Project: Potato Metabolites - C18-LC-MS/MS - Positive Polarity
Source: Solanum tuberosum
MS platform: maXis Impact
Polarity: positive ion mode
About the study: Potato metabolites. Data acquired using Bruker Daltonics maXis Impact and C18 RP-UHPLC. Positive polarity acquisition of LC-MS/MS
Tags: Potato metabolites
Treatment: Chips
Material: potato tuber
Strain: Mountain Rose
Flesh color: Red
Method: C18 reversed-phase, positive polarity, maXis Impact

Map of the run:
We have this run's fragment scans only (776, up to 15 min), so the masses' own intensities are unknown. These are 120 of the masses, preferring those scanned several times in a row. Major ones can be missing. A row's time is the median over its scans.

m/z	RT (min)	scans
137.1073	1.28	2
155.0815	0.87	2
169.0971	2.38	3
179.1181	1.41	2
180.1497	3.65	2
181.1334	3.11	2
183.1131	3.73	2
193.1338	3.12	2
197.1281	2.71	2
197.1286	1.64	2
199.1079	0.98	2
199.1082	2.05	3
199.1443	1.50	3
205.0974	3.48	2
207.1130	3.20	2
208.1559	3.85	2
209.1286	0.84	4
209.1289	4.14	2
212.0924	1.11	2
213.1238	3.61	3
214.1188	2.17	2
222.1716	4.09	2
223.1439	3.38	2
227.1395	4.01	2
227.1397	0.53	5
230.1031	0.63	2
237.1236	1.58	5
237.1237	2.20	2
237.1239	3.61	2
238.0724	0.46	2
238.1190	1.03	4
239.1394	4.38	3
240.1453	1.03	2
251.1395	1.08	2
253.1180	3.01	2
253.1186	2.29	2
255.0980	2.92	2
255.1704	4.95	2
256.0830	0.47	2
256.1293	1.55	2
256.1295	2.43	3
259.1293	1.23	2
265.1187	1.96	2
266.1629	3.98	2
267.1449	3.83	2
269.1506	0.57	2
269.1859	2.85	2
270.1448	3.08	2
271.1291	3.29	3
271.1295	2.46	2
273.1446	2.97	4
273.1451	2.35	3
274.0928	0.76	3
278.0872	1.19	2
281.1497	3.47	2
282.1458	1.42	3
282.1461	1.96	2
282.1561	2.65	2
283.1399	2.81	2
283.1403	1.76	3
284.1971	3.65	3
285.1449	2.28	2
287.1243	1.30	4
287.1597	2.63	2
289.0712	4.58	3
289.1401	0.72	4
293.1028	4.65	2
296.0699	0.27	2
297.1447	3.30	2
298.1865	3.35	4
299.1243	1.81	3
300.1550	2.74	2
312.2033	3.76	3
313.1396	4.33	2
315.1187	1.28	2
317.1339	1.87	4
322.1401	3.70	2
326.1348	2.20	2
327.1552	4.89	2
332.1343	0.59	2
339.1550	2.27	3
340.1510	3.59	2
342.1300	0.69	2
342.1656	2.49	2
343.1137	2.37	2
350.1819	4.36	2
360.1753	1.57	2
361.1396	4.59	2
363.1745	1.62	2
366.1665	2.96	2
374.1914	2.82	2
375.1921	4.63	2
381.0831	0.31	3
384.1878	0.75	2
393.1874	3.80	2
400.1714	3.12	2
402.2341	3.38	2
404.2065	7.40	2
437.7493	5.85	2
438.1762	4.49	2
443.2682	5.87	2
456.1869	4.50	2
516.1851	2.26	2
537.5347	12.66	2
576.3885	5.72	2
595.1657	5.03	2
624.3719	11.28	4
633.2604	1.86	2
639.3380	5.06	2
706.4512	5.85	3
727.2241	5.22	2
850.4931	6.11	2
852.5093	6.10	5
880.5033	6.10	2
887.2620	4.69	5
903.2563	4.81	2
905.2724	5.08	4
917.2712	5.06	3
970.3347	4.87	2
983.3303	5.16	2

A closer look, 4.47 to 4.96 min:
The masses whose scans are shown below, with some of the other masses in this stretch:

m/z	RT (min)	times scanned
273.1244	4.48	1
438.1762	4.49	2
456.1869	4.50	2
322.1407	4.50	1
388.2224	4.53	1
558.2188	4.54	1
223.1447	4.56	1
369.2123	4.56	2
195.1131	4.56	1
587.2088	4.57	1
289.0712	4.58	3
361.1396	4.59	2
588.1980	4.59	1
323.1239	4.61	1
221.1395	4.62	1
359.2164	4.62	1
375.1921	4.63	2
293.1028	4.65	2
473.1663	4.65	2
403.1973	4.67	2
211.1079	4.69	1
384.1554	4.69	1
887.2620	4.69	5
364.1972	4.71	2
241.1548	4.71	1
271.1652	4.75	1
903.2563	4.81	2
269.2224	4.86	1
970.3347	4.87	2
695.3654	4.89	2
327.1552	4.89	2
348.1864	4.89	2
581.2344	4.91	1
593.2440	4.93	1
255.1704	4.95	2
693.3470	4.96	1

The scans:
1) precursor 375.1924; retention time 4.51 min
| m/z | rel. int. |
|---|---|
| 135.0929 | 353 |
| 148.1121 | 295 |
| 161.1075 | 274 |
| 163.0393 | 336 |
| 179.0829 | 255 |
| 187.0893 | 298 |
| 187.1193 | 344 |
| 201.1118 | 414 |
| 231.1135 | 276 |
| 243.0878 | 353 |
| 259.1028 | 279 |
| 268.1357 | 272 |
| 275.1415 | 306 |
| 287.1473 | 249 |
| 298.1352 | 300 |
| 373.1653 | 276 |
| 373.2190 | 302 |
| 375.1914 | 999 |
Likely formula C20H26N2O5 ([M+H]+, ion C20H27N2O5+).
Peak formulas, by exact mass:
  148.1121 C10H14N+
  161.1075 C10H13N2+
  163.0393 C9H7O3+
  201.1118 C10H17O4+
  231.1135 C13H15N2O2+
  243.0878 C14H13NO3+•
  375.1914 C20H27N2O5+ precursor

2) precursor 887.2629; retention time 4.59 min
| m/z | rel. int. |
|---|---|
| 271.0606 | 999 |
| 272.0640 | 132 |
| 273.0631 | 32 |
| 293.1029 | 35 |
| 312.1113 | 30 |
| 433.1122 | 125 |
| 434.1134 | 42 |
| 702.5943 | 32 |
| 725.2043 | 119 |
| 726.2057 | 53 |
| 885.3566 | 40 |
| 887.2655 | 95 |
Likely formula C42H47O21 ([M]+, ion C42H47O21+).
Peak formulas, by exact mass:
  271.0606 C15H11O5+
  433.1122 C21H21O10+
  725.2043 C36H37O16+
  887.2655 C42H47O21+ precursor
Candidates for C42H47O21 [M]+, with the chance of each:
  Pelargonidin 3-(4'''-p-coumarylrutinoside)-5-glucoside, CC1OC(OCC2OC(Oc3cc4c(OC5OC(CO)C(O)C(O)C5O)cc(O)cc4[o+]c3-c3ccc(O)cc3)C(O)C(O)C2O)C(O)C(O)C1OC(=O)C=Cc1ccc(O)cc1 46%
  other 54%

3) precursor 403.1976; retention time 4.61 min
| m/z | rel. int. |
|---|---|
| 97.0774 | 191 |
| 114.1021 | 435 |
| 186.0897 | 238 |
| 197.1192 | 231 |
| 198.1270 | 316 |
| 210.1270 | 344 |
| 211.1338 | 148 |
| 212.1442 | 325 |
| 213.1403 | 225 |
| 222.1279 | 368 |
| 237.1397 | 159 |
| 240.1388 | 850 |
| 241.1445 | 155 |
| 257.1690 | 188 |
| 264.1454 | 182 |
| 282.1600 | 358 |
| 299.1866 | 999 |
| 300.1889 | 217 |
Ranked ion formulas (unconfirmed): C20H27N4O5+, score 0.19. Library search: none.

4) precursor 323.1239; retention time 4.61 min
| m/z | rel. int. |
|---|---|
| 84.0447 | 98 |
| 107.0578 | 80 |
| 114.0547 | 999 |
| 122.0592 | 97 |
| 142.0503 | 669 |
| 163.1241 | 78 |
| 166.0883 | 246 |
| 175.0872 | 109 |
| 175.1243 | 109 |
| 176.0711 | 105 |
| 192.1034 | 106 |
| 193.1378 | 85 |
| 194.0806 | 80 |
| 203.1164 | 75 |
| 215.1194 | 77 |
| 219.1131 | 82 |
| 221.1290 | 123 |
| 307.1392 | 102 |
Best ion formula, uncertain: C15H19N2O6+.
Peak formulas, by exact mass:
  84.0447 C4H6NO+
  114.0547 C5H8NO2+
  122.0592 C7H8NO+
  142.0503 C6H8NO3+
  163.1241 C10H15N2+
  175.0872 C10H11N2O+
  176.0711 C10H10NO2+
  194.0806 C10H12NO3+
  203.1164 C12H15N2O+
  219.1131 C12H15N2O2+
  221.1290 C12H17N2O2+

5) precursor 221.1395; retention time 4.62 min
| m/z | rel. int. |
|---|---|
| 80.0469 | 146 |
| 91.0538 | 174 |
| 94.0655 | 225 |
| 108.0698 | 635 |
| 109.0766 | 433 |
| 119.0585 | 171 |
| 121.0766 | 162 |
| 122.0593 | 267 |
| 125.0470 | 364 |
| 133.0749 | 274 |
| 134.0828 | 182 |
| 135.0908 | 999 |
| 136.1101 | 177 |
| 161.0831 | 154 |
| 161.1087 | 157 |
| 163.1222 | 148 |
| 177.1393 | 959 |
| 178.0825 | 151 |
Fragments with one fitting formula: 109.0766 C6H9N2+, 94.0655 C6H8N+. Formula: undetermined. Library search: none.

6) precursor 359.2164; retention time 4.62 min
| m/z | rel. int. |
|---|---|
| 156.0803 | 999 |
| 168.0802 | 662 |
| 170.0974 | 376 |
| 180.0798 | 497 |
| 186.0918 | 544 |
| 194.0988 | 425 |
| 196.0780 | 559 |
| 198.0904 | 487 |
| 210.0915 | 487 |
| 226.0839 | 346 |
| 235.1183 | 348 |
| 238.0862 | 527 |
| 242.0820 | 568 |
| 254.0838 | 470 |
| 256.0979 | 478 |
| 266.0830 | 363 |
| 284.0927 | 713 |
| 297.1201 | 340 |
Fragments with one fitting formula: 170.0974 C12H12N+, 156.0803 C11H10N+. Formula: undetermined. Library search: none.

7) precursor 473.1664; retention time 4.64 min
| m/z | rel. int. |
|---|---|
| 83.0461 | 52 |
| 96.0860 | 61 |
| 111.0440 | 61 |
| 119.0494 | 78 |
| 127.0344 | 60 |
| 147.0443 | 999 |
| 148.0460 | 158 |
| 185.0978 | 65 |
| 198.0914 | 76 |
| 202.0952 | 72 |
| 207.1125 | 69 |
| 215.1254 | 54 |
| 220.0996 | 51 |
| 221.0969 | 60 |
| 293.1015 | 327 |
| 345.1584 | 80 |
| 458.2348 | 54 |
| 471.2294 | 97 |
Likely formula C21H28O12 ([M+H]+, ion C21H29O12+).
Peak formulas, by exact mass:
  111.0440 C6H7O2+
  119.0494 C8H7O+
  147.0443 C9H7O2+
  221.0969 C16H13O+
  293.1015 C15H17O6+

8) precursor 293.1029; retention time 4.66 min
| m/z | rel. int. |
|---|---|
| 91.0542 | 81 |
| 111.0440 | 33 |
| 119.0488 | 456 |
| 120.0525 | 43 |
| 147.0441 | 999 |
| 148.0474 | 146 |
The ion is C15H17O6+. Likely class: Cinnamic acids and derivatives.
Peak formulas, by exact mass:
  91.0542 C7H7+
  119.0488 C8H7O+
  147.0441 C9H7O2+

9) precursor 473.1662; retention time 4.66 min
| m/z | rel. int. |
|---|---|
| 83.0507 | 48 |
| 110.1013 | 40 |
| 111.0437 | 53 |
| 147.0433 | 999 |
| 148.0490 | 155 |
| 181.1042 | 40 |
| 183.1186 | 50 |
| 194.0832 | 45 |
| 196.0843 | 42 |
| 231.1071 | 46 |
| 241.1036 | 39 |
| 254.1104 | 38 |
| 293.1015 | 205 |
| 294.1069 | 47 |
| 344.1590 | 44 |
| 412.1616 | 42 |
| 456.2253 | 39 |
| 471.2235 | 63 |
Likely formula C21H28O12 ([M+H]+, ion C21H29O12+).
Peak formulas, by exact mass:
  111.0437 C6H7O2+
  147.0433 C9H7O2+
  293.1015 C15H17O6+
Candidates for C21H28O12 [M+H]+, with the chance of each:
  CC1OC(OC2C(O)C(O)OC(COC(=O)C=Cc3ccc(O)cc3)C2O)C(O)C(O)C1O 4%
  CC1OC(O)C(OC2OC(CO)C(O)C(O)C2OC(=O)C=Cc2ccc(O)cc2)C(O)C1O 3%
  O=C(C=Cc1ccc(O)cc1)OCC1OC(O)CC(O)C1OC1OC(CO)C(O)C(O)C1O (in silico) 3%
  other 90%

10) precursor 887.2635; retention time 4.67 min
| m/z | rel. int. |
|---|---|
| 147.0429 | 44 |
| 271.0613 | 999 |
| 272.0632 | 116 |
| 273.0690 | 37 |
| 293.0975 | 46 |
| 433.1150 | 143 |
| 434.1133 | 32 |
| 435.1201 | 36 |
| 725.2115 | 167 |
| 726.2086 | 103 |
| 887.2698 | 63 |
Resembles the [M]+ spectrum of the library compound (COc1cc(-c2[o+]c3cccc(OC4OC(CO)C(O)C(O)C4O)c3cc2OC2OC(COC3OC(C)C(OC(=O)C=Cc4ccc(O)cc4)C(O)C3O)C(O)C(O)C2O)cc(O)c1O, m/z 917.2710); the precursor differs by -CH2O. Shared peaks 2, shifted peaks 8. That gives C42H47O21+. The formula is firmer than the structure.
Peak formulas, by exact mass:
  147.0429 C9H7O2+
  271.0613 C15H11O5+
  293.0975 C22H13O+
  433.1150 C21H21O10+
  887.2698 C42H47O21+ precursor

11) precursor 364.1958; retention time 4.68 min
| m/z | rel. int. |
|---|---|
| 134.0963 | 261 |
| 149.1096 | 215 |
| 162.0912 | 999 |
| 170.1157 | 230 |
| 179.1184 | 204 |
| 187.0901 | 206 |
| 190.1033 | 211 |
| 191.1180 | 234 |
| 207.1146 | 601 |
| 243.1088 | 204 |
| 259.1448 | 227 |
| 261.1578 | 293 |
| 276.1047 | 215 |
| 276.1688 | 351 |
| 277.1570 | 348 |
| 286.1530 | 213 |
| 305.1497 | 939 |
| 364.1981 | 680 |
Likely formula C17H25N5O4 ([M+H]+, ion C17H26N5O4+). A better scan would help confirm this.
Peak formulas, by exact mass:
  134.0963 C9H12N+
  162.0912 C10H12NO+
  179.1184 C10H15N2O+
  191.1180 C11H15N2O+
  243.1088 C9H15N4O4+
  259.1448 C15H19N2O2+
  276.1688 C15H22N3O2+
  286.1530 C16H20N3O2+
  305.1497 C16H21N2O4+
  364.1981 C17H26N5O4+ precursor

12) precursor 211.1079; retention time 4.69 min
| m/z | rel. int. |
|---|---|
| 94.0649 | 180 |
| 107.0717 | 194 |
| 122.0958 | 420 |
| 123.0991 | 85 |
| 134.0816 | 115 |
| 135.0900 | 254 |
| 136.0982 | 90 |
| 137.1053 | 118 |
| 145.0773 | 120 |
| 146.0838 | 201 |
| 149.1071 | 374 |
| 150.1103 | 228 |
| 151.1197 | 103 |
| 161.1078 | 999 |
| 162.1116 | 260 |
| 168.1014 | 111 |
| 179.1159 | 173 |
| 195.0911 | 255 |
Best ion formula, uncertain: C10H15N2O3+.

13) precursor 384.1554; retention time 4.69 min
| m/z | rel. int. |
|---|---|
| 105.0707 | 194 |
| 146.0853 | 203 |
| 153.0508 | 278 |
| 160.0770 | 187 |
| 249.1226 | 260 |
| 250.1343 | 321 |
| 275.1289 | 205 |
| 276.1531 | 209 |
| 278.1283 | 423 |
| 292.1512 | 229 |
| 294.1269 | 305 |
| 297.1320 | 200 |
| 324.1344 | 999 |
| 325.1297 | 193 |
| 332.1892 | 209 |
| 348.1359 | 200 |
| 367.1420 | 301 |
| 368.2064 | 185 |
Best ion formula, uncertain: C20H22N3O5+.
Peak formulas, by exact mass:
  105.0707 C8H9+
  153.0508 C3H9N2O5+
  249.1226 C13H17N2O3+
  250.1343 C16H16N3+
  275.1289 C16H19O4+
  278.1283 C17H16N3O+
  294.1269 C19H18O3+•
  324.1344 C18H18N3O3+
  325.1297 C19H19NO4+•
  348.1359 C20H18N3O3+

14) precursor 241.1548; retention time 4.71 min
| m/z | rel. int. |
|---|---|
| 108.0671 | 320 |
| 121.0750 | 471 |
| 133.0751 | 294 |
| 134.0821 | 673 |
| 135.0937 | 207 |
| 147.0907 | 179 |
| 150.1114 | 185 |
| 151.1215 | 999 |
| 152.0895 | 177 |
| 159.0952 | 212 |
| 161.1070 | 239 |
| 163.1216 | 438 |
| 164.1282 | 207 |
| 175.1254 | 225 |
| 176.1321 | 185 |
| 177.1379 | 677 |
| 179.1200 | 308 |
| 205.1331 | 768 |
Likely formula C12H20N2O3 ([M+H]+, ion C12H21N2O3+).

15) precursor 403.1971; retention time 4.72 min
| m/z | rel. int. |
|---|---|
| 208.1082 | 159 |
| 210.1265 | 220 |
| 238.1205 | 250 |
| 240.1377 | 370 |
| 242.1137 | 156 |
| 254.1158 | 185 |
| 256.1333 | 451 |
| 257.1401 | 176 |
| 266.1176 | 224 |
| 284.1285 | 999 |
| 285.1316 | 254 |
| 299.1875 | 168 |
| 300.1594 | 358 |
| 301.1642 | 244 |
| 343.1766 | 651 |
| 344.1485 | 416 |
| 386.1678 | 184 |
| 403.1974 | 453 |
Best ion formula, uncertain: C20H27N4O5+.
Peak formulas, by exact mass:
  208.1082 C10H14N3O2+
  210.1265 C15H16N+
  240.1377 C16H18NO+
  242.1137 C10H16N3O4+
  256.1333 C16H18NO2+
  257.1401 C14H17N4O+
  266.1176 C17H16NO2+
  284.1285 C17H18NO3+
  299.1875 C17H23N4O+
  300.1594 C18H22NO3+
  301.1642 C16H21N4O2+
  343.1766 C18H23N4O3+
  344.1485 C19H22NO5+
  386.1678 C20H24N3O5+
  403.1974 C20H27N4O5+ precursor

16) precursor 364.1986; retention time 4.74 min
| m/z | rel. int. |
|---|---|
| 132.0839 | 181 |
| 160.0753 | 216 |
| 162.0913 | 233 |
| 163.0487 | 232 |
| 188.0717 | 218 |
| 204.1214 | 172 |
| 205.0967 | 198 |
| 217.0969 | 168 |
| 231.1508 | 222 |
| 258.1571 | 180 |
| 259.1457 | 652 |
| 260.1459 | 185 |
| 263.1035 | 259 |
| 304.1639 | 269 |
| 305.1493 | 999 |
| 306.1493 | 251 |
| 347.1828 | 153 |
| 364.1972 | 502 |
Likely formula C17H25N5O4 ([M+H]+, ion C17H26N5O4+).
Peak formulas, by exact mass:
  160.0753 C10H10NO+
  162.0913 C10H12NO+
  163.0487 C6H5N5O+•
  188.0717 C11H10NO2+
  205.0967 C11H13N2O2+
  217.0969 C12H13N2O2+
  231.1508 C14H19N2O+
  259.1457 C15H19N2O2+
  263.1035 C13H15N2O4+
  304.1639 C16H22N3O3+
  305.1493 C16H21N2O4+
  364.1972 C17H26N5O4+ precursor

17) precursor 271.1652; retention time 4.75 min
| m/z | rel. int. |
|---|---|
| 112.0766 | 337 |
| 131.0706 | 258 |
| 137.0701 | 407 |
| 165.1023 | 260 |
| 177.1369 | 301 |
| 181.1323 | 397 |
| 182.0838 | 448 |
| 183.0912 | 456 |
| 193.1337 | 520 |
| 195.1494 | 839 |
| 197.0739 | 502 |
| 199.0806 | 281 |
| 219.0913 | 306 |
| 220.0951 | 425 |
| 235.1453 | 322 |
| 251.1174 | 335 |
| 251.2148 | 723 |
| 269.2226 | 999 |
Mass differences fit 2 H2O to 235.1453. Fragments with one fitting formula: 112.0766 C6H10NO+. Formula: undetermined. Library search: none.

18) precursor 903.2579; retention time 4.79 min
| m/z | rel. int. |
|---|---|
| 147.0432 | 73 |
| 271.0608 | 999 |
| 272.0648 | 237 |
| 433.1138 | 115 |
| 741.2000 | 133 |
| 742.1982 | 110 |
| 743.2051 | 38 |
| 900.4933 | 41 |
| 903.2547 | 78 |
Likely formula C42H47O22 ([M]+, ion C42H47O22+). Likely class: Flavonoids.
Peak formulas, by exact mass:
  147.0432 C9H7O2+
  271.0608 C15H11O5+
  433.1138 C21H21O10+
  741.2000 C36H37O17+
  742.1982 C32H38O20+•
  903.2547 C42H47O22+ precursor
Candidates, with the chance of each:
  O=C(C=Cc1ccc(O)cc1)OCC1OC(Oc2cc3c(OC4OC(CO)C(O)C(O)C4O)cc(=O)cc-3oc2-c2ccc(O)cc2)C(OC2OC(CO)C(O)C(O)C2O)C(O)C1O as [M+H]+ 5%
  O=C(C=Cc1ccc(O)cc1)OCC1OC(OC2C(Oc3cc4c(OC5OC(CO)C(O)C(O)C5O)cc(O)cc4[o+]c3-c3ccc(O)cc3)OC(CO)C(O)C2O)C(O)C(O)C1O as [M]+ 5%
  other 90%

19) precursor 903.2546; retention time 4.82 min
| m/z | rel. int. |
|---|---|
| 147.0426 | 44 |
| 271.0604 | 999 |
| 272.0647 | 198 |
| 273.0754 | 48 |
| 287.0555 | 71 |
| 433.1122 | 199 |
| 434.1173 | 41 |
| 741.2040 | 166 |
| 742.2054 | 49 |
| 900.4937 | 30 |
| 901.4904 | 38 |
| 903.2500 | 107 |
Likely formula C42H47O22 ([M]+, ion C42H47O22+). Likely class: Flavonoids.
Peak formulas, by exact mass:
  271.0604 C15H11O5+
  273.0754 C15H13O5+
  287.0555 C15H11O6+
  433.1122 C21H21O10+
  741.2040 C36H37O17+
  903.2500 C42H47O22+ precursor
Candidates, with the chance of each:
  O=C(C=Cc1ccc(O)cc1)OCC1OC(Oc2cc3c(OC4OC(CO)C(O)C(O)C4O)cc(=O)cc-3oc2-c2ccc(O)cc2)C(OC2OC(CO)C(O)C(O)C2O)C(O)C1O as [M+H]+ 5%
  O=C(C=Cc1ccc(O)cc1)OCC1OC(OC2C(Oc3cc4c(OC5OC(CO)C(O)C(O)C5O)cc(O)cc4[o+]c3-c3ccc(O)cc3)OC(CO)C(O)C2O)C(O)C(O)C1O as [M]+ 5%
  other 90%

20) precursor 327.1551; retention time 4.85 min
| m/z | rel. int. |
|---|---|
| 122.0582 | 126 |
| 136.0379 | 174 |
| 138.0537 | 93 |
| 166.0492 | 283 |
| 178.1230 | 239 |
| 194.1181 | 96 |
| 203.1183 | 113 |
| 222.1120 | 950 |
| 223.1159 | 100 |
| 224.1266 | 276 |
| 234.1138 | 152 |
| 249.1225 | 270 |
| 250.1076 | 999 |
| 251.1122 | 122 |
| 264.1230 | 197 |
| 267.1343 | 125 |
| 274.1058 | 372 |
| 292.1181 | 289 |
Best ion formula, uncertain: C15H23N2O6+.
Peak formulas, by exact mass:
  138.0537 C7H8NO2+
  166.0492 C8H8NO3+
  178.1230 C11H16NO+
  194.1181 C11H16NO2+
  203.1183 C12H15N2O+
  222.1120 C12H16NO3+
  224.1266 C12H18NO3+
  234.1138 C13H16NO3+
  249.1225 C13H17N2O3+
  250.1076 C13H16NO4+
  264.1230 C14H18NO4+
  267.1343 C13H19N2O4+
  274.1058 C15H16NO4+
  292.1181 C15H18NO5+

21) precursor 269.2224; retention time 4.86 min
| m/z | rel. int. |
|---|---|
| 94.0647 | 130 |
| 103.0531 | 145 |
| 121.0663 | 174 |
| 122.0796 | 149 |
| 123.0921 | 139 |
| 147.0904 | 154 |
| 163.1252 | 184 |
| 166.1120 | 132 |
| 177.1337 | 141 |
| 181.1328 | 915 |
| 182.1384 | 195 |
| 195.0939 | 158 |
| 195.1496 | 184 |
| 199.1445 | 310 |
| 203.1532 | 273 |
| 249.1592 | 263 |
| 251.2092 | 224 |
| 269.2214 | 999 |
Best ion formula, uncertain: C15H29N2O2+. The call may need more than this one scan.

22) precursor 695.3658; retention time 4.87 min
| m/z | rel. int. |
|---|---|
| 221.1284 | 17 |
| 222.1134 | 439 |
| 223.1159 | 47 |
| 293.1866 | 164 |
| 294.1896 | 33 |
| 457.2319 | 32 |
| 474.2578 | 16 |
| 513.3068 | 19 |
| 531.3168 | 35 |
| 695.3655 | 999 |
Likely formula C37H50N4O9 ([M+H]+, ion C37H51N4O9+). Likely class: Phenols.
Peak formulas, by exact mass:
  222.1134 C12H16NO3+
  293.1866 C16H25N2O3+
  531.3168 C28H43N4O6+
  695.3655 C37H51N4O9+ precursor
Candidates for C37H50N4O9 [M+H]+, with the chance of each:
  NCCCN(CCCCN(CCCNC(=O)CCc1ccc(O)c(O)c1)C(=O)CCc1ccc(O)c(O)c1)C(=O)CCc1ccc(O)c(O)c1 19%
  O=C(CCc1ccc(O)c(O)c1)NCCCNCCCCN(CCCNC(=O)CCc1ccc(O)c(O)c1)C(=O)CCc1ccc(O)c(O)c1 (in silico) 19%
  other 62%

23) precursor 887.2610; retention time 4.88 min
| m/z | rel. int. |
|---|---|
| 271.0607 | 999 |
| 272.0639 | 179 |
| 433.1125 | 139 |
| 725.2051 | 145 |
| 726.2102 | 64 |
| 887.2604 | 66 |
Level 3: related to the [M]+ ion of a known compound, COc1cc(-c2[o+]c3cccc(OC4OC(CO)C(O)C(O)C4O)c3cc2OC2OC(COC3OC(C)C(OC(=O)C=Cc4ccc(O)cc4)C(O)C3O)C(O)C(O)C2O)cc(O)c1O, with -CH2O (-30.0106 Da). 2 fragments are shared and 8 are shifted. Ion formula C42H47O21+.
Peak formulas, by exact mass:
  271.0607 C15H11O5+
  433.1125 C21H21O10+
  725.2051 C36H37O16+
  887.2604 C42H47O21+ precursor

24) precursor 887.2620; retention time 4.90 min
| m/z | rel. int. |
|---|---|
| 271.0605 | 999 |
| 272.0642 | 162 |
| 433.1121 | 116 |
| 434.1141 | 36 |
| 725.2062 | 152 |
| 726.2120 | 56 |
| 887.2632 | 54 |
Likely formula C42H47O21 ([M]+, ion C42H47O21+).
Peak formulas, by exact mass:
  271.0605 C15H11O5+
  433.1121 C21H21O10+
  725.2062 C36H37O16+
  887.2632 C42H47O21+ precursor
Candidates for C42H47O21 [M]+, with the chance of each:
  Pelargonidin 3-(4'''-p-coumarylrutinoside)-5-glucoside, CC1OC(OCC2OC(Oc3cc4c(OC5OC(CO)C(O)C(O)C5O)cc(O)cc4[o+]c3-c3ccc(O)cc3)C(O)C(O)C2O)C(O)C(O)C1OC(=O)C=Cc1ccc(O)cc1 46%
  other 54%

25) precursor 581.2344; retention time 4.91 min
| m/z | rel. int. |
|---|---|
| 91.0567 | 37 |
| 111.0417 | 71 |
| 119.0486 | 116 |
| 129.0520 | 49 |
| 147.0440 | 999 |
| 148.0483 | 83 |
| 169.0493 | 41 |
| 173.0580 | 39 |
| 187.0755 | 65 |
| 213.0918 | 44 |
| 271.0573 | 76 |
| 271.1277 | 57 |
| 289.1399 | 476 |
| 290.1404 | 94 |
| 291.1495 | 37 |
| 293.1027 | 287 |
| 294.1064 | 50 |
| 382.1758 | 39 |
Formula: undetermined. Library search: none.

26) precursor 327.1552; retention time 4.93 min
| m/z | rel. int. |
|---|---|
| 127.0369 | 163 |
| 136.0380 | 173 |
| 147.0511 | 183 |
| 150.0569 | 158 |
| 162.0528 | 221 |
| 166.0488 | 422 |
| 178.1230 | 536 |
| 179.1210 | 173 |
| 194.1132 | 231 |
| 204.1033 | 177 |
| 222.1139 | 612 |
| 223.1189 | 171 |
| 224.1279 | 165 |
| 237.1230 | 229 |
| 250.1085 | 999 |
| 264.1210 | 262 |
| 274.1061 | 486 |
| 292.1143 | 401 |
Likely formula C15H22N2O6 ([M+H]+, ion C15H23N2O6+).
Peak formulas, by exact mass:
  136.0380 C7H6NO2+
  166.0488 C8H8NO3+
  178.1230 C11H16NO+
  204.1033 C12H14NO2+
  222.1139 C12H16NO3+
  224.1279 C12H18NO3+
  237.1230 C12H17N2O3+
  250.1085 C13H16NO4+
  264.1210 C14H18NO4+
  274.1061 C15H16NO4+

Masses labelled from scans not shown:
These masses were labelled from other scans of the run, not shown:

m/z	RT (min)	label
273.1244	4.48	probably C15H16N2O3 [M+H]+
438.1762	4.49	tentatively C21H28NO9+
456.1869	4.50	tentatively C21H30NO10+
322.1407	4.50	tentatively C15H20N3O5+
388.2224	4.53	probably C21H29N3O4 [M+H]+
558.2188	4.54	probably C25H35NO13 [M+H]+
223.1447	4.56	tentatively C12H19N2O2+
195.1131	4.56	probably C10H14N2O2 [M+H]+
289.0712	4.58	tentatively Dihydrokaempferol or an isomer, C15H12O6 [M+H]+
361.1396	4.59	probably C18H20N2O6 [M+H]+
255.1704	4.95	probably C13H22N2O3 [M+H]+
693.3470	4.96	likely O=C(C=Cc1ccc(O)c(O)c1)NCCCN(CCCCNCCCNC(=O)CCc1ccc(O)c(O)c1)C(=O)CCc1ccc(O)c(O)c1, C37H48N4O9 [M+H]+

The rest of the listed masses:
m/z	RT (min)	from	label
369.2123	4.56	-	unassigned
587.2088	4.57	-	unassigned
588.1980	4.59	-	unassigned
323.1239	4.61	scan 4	tentatively C15H19N2O6+
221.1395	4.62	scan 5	unassigned
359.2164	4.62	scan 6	unassigned
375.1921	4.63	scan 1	probably C20H26N2O5 [M+H]+
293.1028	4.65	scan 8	C15H17O6+
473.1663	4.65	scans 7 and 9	probably C21H28O12 [M+H]+
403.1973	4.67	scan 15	tentatively C20H27N4O5+
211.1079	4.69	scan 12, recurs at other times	tentatively C10H15N2O3+ (perhaps background, or a peak's tail)
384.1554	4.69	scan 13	tentatively C20H22N3O5+
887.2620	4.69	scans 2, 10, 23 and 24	probably C42H47O21 [M]+
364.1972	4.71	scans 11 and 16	probably C17H25N5O4 [M+H]+
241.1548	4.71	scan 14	probably C12H20N2O3 [M+H]+
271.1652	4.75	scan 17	unassigned
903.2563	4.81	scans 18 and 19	probably C42H47O22 [M]+
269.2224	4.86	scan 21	tentatively C15H29N2O2+
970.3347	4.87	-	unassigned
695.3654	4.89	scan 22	probably C37H50N4O9 [M+H]+
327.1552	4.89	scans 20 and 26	probably C15H22N2O6 [M+H]+
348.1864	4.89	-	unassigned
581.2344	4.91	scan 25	unassigned
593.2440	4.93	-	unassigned